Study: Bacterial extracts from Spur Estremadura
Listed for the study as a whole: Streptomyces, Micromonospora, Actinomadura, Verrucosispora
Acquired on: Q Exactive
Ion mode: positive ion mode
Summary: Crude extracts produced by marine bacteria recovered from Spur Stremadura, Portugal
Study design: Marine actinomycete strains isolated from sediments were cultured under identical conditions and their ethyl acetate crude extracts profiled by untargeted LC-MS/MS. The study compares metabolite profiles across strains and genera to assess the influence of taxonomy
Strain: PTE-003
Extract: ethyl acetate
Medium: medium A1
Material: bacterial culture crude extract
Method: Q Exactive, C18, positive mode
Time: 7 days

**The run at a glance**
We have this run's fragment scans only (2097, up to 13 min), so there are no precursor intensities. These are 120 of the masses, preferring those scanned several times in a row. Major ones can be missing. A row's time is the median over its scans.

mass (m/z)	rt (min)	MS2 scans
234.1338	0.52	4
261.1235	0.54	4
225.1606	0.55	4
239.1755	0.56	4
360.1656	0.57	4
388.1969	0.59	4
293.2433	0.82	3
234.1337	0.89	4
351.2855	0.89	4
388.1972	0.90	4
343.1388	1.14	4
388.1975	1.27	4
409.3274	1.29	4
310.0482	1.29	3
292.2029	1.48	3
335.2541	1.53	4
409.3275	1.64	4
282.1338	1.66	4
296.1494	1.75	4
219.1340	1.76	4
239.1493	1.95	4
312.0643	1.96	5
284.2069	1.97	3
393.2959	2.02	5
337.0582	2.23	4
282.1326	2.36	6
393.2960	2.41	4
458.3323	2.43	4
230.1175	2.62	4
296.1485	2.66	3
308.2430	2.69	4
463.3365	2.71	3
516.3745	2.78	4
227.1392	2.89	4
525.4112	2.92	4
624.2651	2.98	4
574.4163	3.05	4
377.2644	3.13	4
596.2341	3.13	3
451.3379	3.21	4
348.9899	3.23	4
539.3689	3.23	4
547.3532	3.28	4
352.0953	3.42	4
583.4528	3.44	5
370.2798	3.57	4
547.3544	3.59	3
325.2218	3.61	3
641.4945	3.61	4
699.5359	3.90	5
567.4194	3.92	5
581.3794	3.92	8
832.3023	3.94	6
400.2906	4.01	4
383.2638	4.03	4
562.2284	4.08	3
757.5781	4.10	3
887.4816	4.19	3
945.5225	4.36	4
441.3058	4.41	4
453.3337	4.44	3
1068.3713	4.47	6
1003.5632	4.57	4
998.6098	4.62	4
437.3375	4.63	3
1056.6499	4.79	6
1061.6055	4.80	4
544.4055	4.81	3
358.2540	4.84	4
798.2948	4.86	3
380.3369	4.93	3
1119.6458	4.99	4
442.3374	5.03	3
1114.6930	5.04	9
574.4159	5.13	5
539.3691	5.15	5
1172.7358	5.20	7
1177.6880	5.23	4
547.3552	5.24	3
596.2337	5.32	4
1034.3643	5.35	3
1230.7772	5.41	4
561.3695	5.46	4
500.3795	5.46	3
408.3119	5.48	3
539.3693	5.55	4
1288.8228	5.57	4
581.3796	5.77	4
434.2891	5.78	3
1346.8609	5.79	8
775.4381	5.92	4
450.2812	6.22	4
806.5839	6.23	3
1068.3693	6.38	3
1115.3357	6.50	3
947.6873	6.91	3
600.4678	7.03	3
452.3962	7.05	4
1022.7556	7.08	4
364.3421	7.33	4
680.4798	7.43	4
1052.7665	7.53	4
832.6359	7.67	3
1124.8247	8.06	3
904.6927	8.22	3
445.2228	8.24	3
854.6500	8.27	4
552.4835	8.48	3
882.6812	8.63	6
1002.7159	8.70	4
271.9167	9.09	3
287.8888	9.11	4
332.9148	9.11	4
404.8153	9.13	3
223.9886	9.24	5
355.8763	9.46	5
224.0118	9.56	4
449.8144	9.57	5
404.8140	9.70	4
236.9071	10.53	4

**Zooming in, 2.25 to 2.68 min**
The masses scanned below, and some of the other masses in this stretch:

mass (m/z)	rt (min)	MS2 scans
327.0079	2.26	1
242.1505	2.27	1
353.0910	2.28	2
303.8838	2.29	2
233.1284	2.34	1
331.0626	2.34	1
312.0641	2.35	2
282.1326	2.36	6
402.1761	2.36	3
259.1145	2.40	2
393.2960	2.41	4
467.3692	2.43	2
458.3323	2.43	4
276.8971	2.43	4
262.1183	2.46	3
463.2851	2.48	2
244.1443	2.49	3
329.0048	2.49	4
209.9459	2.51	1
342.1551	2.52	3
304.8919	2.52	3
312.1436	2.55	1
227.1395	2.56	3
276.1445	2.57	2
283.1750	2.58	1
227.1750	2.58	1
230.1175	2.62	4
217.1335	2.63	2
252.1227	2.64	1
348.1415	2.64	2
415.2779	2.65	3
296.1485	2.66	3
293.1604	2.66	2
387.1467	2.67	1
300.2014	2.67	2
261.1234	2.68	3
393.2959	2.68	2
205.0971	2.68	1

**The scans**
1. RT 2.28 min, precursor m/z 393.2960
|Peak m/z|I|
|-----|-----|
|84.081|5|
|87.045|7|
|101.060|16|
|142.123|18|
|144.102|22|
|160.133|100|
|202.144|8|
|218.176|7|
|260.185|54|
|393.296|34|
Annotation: Tentative formulas, best first: C19H41N2O6+ 0.72. Under C19H41N2O6+: fragments: 260.185 C13H26NO4+, 218.176 C11H24NO3+, 202.144 C10H20NO3+, 160.133 C8H18NO2+, 144.102 C7H14NO2+, 142.123 C8H16NO+, 101.060 C5H9O2+, 87.045 C4H7O2+, 84.081 C5H10N+.

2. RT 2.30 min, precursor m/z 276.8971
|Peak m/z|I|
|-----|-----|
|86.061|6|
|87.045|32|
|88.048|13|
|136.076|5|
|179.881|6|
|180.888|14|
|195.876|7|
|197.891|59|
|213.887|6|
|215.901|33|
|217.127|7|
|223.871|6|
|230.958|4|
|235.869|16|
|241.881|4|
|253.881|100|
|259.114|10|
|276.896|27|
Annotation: Reads as inorganic or metal-containing ion. (p = 0.80)

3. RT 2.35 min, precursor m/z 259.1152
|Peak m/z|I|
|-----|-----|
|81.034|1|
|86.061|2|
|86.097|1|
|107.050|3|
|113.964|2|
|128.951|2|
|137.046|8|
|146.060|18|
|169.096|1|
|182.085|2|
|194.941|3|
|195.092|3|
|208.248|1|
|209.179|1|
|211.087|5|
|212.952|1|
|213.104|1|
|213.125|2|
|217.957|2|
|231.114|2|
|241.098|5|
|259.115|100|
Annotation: Ion formula C10H20NaO6+; adduct and structure open. This ion alone may not settle the call.

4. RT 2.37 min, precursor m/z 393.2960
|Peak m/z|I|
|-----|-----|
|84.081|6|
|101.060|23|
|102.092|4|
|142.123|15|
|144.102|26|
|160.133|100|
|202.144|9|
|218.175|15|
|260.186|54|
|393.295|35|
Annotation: Tentative formulas, best first: C19H41N2O6+ 0.72. Under C19H41N2O6+: fragment formulas: 260.186 C13H26NO4+, 218.175 C11H24NO3+, 202.144 C10H20NO3+, 160.133 C8H18NO2+, 144.102 C7H14NO2+, 142.123 C8H16NO+, 102.092 C5H12NO+, 101.060 C5H9O2+, 84.081 C5H10N+.

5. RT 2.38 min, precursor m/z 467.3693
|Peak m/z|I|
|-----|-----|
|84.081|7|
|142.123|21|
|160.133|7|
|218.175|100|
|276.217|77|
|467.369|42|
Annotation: Tentative composition C23H51N2O7+. (p = 0.66).
Peak formulas, by exact mass: m/z 84.081 C5H10N+; m/z 142.123 C8H16NO+; m/z 160.133 C8H18NO2+; m/z 218.175 C11H24NO3+; m/z 276.217 C14H30NO4+ (loss of C9H21NO3); m/z 467.369 precursor

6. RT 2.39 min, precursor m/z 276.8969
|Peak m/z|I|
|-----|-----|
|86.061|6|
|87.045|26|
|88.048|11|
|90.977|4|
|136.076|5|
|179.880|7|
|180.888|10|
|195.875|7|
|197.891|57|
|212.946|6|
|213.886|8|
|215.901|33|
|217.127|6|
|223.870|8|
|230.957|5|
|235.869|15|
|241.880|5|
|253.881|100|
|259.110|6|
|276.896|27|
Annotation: Reads as inorganic or metal-containing ion. (p = 0.80)

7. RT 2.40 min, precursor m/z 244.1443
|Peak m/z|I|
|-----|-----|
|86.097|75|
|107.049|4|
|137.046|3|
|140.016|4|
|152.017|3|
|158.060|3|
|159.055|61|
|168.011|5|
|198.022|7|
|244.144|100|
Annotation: Tentative composition C14H18N3O+. (p = 0.66).
Peak formulas, by exact mass: m/z 86.097 C5H12N+ (loss of C9H6N2O); m/z 107.049 C7H7O+ (loss of C7H11N3); m/z 158.060 C10H8NO+ (loss of C4H10N2); m/z 159.055 C9H7N2O+ (loss of C5H11N); m/z 244.144 precursor

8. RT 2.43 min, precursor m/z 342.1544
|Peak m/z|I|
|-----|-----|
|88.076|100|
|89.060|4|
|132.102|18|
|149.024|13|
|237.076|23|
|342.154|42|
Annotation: Tentative formulas, best first: C16H24NO7+ 0.76. Under C16H24NO7+: assigned product ions: 237.076 C12H13O5+, 149.024 C8H5O3+, 89.060 C4H9O2+.

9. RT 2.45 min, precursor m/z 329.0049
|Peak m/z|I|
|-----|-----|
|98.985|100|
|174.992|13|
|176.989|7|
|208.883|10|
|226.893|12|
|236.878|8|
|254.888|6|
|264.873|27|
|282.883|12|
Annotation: Reads as inorganic or metal-containing ion. (p = 0.80)

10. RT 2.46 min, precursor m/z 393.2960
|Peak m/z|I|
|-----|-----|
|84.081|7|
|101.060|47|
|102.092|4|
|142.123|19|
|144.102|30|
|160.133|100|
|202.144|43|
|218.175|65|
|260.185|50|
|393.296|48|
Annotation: Tentative formulas, best first: C19H41N2O6+ 0.73. Under C19H41N2O6+: fragment formulas: 260.185 C13H26NO4+, 218.175 C11H24NO3+, 202.144 C10H20NO3+, 160.133 C8H18NO2+, 144.102 C7H14NO2+, 142.123 C8H16NO+, 102.092 C5H12NO+, 101.060 C5H9O2+, 84.081 C5H10N+.

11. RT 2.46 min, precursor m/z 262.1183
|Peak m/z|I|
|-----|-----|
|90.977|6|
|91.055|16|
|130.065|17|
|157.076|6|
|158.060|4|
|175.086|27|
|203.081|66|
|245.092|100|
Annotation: Ion formula C13H16N3O3+; adduct and structure open. (p = 1.00).
Peak formulas, by exact mass: m/z 91.055 C7H7+ (loss of C6H9N3O3); m/z 130.065 C9H8N+ (loss of C4H8N2O3); m/z 157.076 C10H9N2+ (loss of C3H7NO3); m/z 158.060 C10H8NO+ (loss of C3H8N2O2); m/z 175.086 C10H11N2O+ (loss of C3H5NO2); m/z 203.081 C11H11N2O2+ (loss of C2H5NO); m/z 245.092 C13H13N2O3+ (loss of NH3)

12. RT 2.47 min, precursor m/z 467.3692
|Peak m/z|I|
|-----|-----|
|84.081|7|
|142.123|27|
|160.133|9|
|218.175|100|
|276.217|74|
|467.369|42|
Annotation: Tentative composition C23H51N2O7+. (p = 0.66).
Peak formulas, by exact mass: m/z 84.081 C5H10N+; m/z 142.123 C8H16NO+; m/z 160.133 C8H18NO2+; m/z 218.175 C11H24NO3+; m/z 276.217 C14H30NO4+ (loss of C9H21NO3); m/z 467.369 precursor

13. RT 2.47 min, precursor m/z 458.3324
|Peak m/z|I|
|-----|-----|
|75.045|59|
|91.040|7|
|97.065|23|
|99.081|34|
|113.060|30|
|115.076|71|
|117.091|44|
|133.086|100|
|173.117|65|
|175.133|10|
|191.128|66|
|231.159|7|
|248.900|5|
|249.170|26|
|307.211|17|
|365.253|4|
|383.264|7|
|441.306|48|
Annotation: Ion C21H48NO9+, likely [M+NH4]+ of C21H44O9; structure open. (p = 0.99). Class: Organooxygen compounds.
Peak formulas, by exact mass: m/z 75.045 C3H7O2+; m/z 91.040 C3H7O3+; m/z 97.065 C6H9O+; m/z 99.081 C6H11O+; m/z 113.060 C6H9O2+; m/z 115.076 C6H11O2+; m/z 117.091 C6H13O2+; m/z 133.086 C6H13O3+; m/z 173.117 C9H17O3+; m/z 175.133 C9H19O3+; m/z 191.128 C9H19O4+; m/z 231.159 C12H23O4+; m/z 249.170 C12H25O5+; m/z 365.253 C18H37O7+; m/z 383.264 C18H39O8+ (loss of C3H9NO); m/z 441.306 C21H45O9+ (loss of NH3)

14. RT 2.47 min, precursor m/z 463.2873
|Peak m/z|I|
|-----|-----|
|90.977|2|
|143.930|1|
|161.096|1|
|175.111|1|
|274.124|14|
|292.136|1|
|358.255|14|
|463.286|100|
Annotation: Elutes with scan 13, and the two masses fit one molecule, C21H44O9, as [M+NH4]+ there and [M+Na]+ here. The ion is then C21H44NaO9+.

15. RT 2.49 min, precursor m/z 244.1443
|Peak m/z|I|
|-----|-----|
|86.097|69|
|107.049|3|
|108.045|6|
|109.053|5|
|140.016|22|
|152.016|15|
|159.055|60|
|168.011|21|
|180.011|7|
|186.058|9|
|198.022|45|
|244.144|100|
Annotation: Tentative composition C14H18N3O+. (p = 0.66).
Peak formulas, by exact mass: m/z 86.097 C5H12N+ (loss of C9H6N2O); m/z 107.049 C7H7O+ (loss of C7H11N3); m/z 108.045 C6H6NO+ (loss of C8H12N2); m/z 159.055 C9H7N2O+ (loss of C5H11N); m/z 244.144 precursor

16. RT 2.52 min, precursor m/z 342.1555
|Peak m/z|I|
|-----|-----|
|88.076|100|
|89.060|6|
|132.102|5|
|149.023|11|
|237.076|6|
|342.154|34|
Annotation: Tentative formulas, best first: C16H24NO7+ 0.71. Under C16H24NO7+: fragment formulas: 237.076 C12H13O5+, 149.023 C8H5O3+, 89.060 C4H9O2+.

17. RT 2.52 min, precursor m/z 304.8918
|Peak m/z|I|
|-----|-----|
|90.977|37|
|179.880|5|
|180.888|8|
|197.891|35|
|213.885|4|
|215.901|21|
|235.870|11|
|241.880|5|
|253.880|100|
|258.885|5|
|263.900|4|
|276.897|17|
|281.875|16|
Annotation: Reads as inorganic or metal-containing ion. (p = 0.80)

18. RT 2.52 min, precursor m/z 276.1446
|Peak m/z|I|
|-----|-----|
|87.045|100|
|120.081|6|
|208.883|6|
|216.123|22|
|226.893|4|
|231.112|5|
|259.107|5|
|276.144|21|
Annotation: [M+H]+ of C12H21NO6, probably 2-[bis(2-acetyloxyethyl)amino]ethyl acetate, CC(=O)OCCN(CCOC(C)=O)CCOC(C)=O. (p = 0.74). Class: Carboxylic acids and derivatives.
Peak formulas, by exact mass: m/z 87.045 C4H7O2+ (piece *CCOC(C)=O); m/z 120.081 C8H10N+; m/z 216.123 C10H18NO4+ (piece *CCN(CCOC(C)=O)CCOC(C)=O); m/z 276.144 precursor
Structure candidates for C12H21NO6 [M+H]+, most likely first: 2-[bis(2-acetyloxyethyl)amino]ethyl acetate, CC(=O)OCCN(CCOC(C)=O)CCOC(C)=O, p=0.74; other, p=0.26

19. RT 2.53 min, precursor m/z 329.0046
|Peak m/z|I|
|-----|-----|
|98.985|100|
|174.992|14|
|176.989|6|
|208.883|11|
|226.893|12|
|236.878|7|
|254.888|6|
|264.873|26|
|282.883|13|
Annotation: Reads as inorganic or metal-containing ion. (p = 0.80)

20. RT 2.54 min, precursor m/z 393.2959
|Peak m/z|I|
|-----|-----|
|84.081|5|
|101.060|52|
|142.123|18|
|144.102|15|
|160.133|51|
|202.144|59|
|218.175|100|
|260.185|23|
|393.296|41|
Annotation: Tentative formulas, best first: C19H41N2O6+ 0.73. Under C19H41N2O6+: assigned product ions: 260.185 C13H26NO4+, 218.175 C11H24NO3+, 202.144 C10H20NO3+, 160.133 C8H18NO2+, 144.102 C7H14NO2+, 142.123 C8H16NO+, 101.060 C5H9O2+, 84.081 C5H10N+.

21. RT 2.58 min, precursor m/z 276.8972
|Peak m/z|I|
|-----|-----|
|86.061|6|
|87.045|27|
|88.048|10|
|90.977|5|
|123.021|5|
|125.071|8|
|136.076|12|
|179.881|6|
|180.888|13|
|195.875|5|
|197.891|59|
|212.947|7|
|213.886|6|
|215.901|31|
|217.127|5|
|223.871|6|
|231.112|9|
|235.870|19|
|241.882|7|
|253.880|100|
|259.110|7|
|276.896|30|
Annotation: Reads as inorganic or metal-containing ion. (p = 0.80)

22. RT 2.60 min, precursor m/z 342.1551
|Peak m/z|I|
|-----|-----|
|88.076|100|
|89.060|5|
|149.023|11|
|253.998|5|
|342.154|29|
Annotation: Tentative formulas, best first: C16H24NO7+ 0.55. Under C16H24NO7+: fragments: 149.023 C8H5O3+, 89.060 C4H9O2+.

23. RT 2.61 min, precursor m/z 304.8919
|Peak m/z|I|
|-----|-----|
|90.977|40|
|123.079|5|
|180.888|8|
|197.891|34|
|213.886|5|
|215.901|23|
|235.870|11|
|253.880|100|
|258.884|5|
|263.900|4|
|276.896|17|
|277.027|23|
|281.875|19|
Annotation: Reads as inorganic or metal-containing ion. (p = 0.80)

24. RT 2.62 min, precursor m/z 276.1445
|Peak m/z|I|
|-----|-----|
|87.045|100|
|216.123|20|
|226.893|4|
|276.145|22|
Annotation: [M+H]+ of C12H21NO6, probably 2-[bis(2-acetyloxyethyl)amino]ethyl acetate, CC(=O)OCCN(CCOC(C)=O)CCOC(C)=O. (p = 0.75). Class: Carboxylic acids and derivatives.
Peak formulas, by exact mass: m/z 87.045 C4H7O2+ (piece *CCOC(C)=O); m/z 216.123 C10H18NO4+ (piece *CCN(CCOC(C)=O)CCOC(C)=O); m/z 276.145 precursor
Structure candidates for C12H21NO6 [M+H]+, most likely first: 2-[bis(2-acetyloxyethyl)amino]ethyl acetate, CC(=O)OCCN(CCOC(C)=O)CCOC(C)=O, p=0.75; other, p=0.25

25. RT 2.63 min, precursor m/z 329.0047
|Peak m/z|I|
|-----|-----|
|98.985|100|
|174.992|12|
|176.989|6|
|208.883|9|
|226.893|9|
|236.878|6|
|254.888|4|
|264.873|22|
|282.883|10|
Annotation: Reads as inorganic or metal-containing ion. (p = 0.80)

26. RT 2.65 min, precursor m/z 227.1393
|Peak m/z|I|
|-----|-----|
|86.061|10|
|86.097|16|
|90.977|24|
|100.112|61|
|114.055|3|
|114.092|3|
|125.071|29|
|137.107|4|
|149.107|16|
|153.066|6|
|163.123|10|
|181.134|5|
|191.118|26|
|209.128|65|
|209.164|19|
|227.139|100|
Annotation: Ion C11H19N2O3+, likely [M+H]+ of C11H18N2O3; structure open. (p = 0.96). Class: Carboxylic acids and derivatives.
Peak formulas, by exact mass: m/z 86.061 C4H8NO+ (loss of C7H11NO2); m/z 86.097 C5H12N+ (loss of C6H7NO3); m/z 100.112 C6H14N+ (loss of C5H5NO3); m/z 114.055 C5H8NO2+ (loss of C6H11NO); m/z 114.092 C6H12NO+ (loss of C5H7NO2); m/z 125.071 C6H9N2O+ (loss of C5H10O2); m/z 137.107 C8H13N2+ (loss of C3H6O3); m/z 149.107 C9H13N2+ (loss of C2H6O3); m/z 153.066 C7H9N2O2+ (loss of C4H10O); m/z 163.123 C10H15N2+ (loss of CH2O2 + H2O); m/z 181.134 C10H17N2O+ (loss of CH2O2); m/z 191.118 C11H15N2O+ (loss of 2 H2O); m/z 209.128 C11H17N2O2+ (loss of H2O); m/z 227.139 precursor

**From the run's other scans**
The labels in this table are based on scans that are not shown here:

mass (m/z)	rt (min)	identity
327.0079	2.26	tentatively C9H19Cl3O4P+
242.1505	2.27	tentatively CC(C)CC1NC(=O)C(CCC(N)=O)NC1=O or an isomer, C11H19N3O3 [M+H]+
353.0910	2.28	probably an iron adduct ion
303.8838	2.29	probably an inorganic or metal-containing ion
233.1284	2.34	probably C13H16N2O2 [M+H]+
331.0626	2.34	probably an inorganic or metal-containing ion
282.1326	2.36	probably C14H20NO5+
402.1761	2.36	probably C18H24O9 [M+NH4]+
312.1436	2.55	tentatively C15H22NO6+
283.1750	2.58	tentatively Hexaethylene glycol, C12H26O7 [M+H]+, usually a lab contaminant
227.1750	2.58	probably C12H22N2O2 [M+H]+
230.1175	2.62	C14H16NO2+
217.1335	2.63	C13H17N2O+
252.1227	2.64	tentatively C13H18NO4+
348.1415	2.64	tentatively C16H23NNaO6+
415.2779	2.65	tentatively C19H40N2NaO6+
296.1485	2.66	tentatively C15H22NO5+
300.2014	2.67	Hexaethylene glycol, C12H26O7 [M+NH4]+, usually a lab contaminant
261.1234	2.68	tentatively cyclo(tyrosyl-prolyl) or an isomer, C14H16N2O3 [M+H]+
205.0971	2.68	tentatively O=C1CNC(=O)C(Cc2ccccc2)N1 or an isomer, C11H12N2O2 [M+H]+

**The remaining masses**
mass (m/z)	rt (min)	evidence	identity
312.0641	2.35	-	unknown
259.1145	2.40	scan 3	probably C10H20NaO6+
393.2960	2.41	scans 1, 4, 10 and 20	unknown
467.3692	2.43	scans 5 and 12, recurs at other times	tentatively C23H51N2O7+ (perhaps background, or a peak's tail)
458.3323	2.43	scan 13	probably C21H44O9 [M+NH4]+
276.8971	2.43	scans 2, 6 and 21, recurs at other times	probably an inorganic or metal-containing ion (perhaps background, or a peak's tail)
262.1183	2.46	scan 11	C13H16N3O3+
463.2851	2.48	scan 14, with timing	probably [M+Na]+ of the molecule that gives 458.3323 (C21H44O9)
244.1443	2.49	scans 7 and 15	tentatively C14H18N3O+
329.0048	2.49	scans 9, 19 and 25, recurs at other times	probably an inorganic or metal-containing ion (perhaps background, or a peak's tail)
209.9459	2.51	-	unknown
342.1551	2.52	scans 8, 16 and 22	unknown
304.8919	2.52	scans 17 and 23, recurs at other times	probably an inorganic or metal-containing ion (perhaps background, or a peak's tail)
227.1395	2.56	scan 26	probably C11H18N2O3 [M+H]+
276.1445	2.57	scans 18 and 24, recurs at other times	likely 2-[bis(2-acetyloxyethyl)amino]ethyl acetate, C12H21NO6 [M+H]+, usually a lab contaminant (perhaps background, or a peak's tail)
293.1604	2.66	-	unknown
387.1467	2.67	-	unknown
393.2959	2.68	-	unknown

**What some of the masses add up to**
- At 2.43 min, 2 masses probably come from one molecule, C21H44O9: 458.3323 [M+NH4]+ and 463.2851 [M+Na]+.